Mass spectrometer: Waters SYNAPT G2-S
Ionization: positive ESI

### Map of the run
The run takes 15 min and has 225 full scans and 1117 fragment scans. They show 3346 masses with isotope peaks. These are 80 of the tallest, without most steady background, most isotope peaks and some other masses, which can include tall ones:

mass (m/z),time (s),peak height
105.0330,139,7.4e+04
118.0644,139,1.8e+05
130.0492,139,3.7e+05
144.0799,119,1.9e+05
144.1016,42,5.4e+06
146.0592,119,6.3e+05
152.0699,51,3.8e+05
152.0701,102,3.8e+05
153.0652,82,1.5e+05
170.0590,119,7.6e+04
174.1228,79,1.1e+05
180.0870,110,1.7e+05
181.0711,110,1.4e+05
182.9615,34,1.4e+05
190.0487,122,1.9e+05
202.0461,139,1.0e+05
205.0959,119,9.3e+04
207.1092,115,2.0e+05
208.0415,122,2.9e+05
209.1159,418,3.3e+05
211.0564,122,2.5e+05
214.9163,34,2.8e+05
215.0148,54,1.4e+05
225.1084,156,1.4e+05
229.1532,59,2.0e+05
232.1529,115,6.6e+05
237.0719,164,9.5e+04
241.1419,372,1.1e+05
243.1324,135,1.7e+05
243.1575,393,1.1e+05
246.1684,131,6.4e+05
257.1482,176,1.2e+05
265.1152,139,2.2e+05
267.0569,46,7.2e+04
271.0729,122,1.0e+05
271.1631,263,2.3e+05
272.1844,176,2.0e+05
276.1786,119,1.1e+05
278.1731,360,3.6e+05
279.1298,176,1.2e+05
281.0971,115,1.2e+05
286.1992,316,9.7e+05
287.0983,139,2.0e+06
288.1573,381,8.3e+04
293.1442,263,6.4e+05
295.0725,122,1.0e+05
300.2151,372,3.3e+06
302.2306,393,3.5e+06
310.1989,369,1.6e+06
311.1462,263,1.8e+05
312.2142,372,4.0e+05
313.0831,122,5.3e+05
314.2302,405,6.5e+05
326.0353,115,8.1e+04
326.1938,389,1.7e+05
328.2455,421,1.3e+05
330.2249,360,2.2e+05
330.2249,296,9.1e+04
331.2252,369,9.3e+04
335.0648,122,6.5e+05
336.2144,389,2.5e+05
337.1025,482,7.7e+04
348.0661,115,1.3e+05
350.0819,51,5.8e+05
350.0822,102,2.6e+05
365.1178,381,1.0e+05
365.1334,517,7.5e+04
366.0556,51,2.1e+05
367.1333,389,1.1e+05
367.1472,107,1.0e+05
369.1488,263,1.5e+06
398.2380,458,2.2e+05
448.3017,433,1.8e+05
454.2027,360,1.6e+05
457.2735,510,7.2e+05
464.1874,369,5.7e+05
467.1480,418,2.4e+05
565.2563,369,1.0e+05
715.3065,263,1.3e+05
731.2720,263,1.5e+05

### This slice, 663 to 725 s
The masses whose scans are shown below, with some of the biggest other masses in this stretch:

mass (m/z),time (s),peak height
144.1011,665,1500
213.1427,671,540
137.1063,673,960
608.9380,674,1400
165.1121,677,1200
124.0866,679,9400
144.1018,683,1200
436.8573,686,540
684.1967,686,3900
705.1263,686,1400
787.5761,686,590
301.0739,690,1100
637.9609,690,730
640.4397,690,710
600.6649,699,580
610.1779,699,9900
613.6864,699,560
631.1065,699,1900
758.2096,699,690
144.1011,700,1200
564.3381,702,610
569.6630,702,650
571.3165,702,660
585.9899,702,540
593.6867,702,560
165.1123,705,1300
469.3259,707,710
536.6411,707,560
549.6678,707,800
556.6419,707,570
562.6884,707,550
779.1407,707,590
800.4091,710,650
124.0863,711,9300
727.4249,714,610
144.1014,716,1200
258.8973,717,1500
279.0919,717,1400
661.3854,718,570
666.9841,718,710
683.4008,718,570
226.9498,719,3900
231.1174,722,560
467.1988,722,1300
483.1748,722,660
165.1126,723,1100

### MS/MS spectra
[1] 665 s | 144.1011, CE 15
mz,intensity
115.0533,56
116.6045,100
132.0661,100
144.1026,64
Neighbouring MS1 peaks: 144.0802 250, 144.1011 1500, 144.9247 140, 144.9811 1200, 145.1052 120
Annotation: Best ion formula, uncertain: C7H14NO2+. A better scan would help confirm this. Much of the strong signal is not assigned to this ion. The spectrum may be mixed.

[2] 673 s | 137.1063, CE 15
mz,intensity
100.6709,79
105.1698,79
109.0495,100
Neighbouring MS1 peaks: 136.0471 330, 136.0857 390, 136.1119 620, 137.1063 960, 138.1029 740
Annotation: The ion is C8H13N2+. A better scan would help confirm this. Much of the strong signal is not assigned to this ion. The spectrum may be mixed.

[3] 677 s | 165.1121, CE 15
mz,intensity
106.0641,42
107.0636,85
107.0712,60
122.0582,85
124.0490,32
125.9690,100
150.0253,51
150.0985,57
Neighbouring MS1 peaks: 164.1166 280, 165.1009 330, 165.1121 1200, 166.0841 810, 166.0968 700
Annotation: Best ion formula, uncertain: C8H13N4+. A better scan would help confirm this. Much of the strong signal is not assigned to this ion. The spectrum may be mixed.

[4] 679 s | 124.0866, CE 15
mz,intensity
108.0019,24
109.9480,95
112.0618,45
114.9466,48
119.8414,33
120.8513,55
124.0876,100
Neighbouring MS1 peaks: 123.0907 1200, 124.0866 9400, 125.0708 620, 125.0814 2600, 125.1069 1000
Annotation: Best ion formula, uncertain: C6H10N3+. A better scan would help confirm this. Much of the strong signal is not assigned to this ion.

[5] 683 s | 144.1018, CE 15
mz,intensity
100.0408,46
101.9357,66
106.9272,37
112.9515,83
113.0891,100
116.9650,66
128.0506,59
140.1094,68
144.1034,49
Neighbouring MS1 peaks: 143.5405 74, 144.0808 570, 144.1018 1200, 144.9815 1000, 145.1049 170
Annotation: Best ion formula, uncertain: C7H14NO2+. Much of the strong signal is not assigned to this ion. The spectrum may be mixed.

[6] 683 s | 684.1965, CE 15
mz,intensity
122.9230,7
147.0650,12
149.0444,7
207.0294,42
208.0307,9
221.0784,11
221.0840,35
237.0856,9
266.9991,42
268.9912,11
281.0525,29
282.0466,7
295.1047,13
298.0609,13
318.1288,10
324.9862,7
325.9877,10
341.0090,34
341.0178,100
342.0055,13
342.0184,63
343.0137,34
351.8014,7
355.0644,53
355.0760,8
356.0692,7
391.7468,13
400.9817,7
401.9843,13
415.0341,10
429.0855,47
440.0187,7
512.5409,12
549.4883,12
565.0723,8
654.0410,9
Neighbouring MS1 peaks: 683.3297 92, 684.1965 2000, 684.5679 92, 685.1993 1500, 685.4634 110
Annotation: Reads as siloxane background ion.

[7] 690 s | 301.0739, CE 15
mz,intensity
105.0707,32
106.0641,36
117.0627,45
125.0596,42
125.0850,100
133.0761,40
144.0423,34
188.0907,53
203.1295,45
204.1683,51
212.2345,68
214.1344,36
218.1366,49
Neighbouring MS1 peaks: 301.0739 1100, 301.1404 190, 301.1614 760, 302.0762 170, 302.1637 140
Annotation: The ion is C18H15NaOP+. This ion alone may not settle the call. Much of the strong signal is not assigned to this ion. The spectrum may be mixed.

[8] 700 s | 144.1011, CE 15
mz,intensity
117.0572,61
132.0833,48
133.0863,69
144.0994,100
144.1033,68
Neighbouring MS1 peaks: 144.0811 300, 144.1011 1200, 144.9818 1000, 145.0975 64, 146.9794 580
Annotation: Best ion formula, uncertain: C7H14NO2+. Much of the strong signal is not assigned to this ion.

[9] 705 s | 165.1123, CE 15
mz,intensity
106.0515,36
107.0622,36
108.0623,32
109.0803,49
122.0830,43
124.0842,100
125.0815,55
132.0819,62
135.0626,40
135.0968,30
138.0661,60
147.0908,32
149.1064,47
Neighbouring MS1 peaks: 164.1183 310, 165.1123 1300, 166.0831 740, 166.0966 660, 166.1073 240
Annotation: Best ion formula, uncertain: C8H13N4+. A better scan would help confirm this. Much of the strong signal is not assigned to this ion. The spectrum may be mixed.

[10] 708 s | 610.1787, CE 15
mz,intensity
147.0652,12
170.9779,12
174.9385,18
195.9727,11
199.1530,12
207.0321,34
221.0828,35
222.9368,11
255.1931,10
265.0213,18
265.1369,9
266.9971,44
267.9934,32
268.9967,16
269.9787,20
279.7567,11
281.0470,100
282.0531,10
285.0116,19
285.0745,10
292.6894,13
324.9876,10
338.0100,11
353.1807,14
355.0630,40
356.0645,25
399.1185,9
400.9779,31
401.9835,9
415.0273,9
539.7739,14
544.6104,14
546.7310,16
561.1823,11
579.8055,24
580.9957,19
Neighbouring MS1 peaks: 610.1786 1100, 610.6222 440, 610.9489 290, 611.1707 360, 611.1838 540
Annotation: Reads as siloxane background ion. A better scan would help confirm this. The spectrum may be mixed.

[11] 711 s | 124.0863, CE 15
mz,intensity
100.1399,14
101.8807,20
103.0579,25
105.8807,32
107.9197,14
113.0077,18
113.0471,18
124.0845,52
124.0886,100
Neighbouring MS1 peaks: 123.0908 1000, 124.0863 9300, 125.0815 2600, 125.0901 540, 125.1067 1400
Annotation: The ion is C6H10N3+. A better scan would help confirm this.

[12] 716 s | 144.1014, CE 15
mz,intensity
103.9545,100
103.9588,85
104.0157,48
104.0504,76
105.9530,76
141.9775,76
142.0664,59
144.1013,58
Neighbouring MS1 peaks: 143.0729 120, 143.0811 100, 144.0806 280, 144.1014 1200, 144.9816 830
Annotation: Best ion formula, uncertain: C7H14NO2+. Much of the strong signal is not assigned to this ion.

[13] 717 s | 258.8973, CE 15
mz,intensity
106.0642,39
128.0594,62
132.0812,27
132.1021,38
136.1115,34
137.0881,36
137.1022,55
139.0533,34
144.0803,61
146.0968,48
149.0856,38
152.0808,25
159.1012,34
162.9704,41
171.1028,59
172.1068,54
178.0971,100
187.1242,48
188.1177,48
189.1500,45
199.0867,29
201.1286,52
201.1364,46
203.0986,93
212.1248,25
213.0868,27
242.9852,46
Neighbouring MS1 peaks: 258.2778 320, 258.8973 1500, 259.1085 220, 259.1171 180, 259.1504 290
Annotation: No formula scored well. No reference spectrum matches. The spectrum may be mixed.

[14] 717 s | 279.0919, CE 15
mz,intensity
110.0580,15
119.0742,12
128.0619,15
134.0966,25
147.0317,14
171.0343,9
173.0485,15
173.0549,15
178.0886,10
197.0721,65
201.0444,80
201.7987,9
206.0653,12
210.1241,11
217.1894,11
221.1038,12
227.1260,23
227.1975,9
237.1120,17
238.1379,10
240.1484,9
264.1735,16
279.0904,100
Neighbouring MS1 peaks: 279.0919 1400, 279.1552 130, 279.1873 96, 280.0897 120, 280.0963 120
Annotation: Neutral losses: C6H6 to 201.0444. Small ions: 173.0549 C6H9N2O4+, 134.0966 C9H12N+. No formula scored well. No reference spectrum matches. The spectrum may be mixed.

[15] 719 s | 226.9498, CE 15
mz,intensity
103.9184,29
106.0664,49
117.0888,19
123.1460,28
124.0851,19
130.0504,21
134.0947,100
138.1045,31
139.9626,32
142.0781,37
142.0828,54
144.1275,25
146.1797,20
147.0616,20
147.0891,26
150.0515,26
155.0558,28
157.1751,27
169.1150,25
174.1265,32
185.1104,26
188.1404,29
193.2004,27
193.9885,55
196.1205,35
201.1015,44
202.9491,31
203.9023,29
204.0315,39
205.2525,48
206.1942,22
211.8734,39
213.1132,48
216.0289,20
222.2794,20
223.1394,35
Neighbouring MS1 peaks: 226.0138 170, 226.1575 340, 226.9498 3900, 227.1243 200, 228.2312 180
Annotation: No formula scored well. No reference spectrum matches.

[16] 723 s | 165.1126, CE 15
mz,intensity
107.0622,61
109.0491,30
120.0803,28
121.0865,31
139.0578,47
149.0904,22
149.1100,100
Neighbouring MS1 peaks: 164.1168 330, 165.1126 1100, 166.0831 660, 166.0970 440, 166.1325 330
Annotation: Small ions: 121.0865 C5H13O3+. No formula scored well. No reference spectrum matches. The spectrum may be mixed.

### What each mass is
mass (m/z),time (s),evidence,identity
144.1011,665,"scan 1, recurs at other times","tentatively C7H14NO2+ (the spectrum may be mixed) (perhaps background, or a peak's tail)"
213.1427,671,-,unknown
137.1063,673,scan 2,probably C8H13N2+ (the spectrum may be mixed)
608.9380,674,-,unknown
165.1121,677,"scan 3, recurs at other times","tentatively C8H13N4+ (the spectrum may be mixed) (perhaps background, or a peak's tail)"
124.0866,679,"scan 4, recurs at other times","tentatively C6H10N3+ (the spectrum may be mixed) (perhaps background, or a peak's tail)"
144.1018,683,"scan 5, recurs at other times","tentatively C7H14NO2+ (the spectrum may be mixed) (perhaps background, or a peak's tail)"
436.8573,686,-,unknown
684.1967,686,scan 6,probably a siloxane background ion
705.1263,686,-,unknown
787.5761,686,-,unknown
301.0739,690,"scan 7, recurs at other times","probably C18H15NaOP+ (the spectrum may be mixed) (perhaps background, or a peak's tail)"
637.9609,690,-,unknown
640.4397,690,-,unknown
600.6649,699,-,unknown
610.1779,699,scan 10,probably a siloxane background ion
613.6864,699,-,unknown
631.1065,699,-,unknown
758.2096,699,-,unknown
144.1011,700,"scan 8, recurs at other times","tentatively C7H14NO2+ (the spectrum may be mixed) (perhaps background, or a peak's tail)"
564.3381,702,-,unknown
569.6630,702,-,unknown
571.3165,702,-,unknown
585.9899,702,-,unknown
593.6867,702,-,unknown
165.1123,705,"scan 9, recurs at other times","tentatively C8H13N4+ (the spectrum may be mixed) (perhaps background, or a peak's tail)"
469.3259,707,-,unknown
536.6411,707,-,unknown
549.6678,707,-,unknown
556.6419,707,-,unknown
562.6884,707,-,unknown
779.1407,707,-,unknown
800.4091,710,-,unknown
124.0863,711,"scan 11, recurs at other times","probably C6H10N3+ (perhaps background, or a peak's tail)"
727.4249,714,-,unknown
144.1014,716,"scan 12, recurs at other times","tentatively C7H14NO2+ (the spectrum may be mixed) (perhaps background, or a peak's tail)"
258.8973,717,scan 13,unknown
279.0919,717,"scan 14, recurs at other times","unknown (perhaps background, or a peak's tail)"
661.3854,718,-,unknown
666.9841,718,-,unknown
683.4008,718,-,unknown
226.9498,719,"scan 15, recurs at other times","unknown (perhaps background, or a peak's tail)"
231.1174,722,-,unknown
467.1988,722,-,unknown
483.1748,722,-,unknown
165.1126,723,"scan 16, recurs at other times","unknown (perhaps background, or a peak's tail)"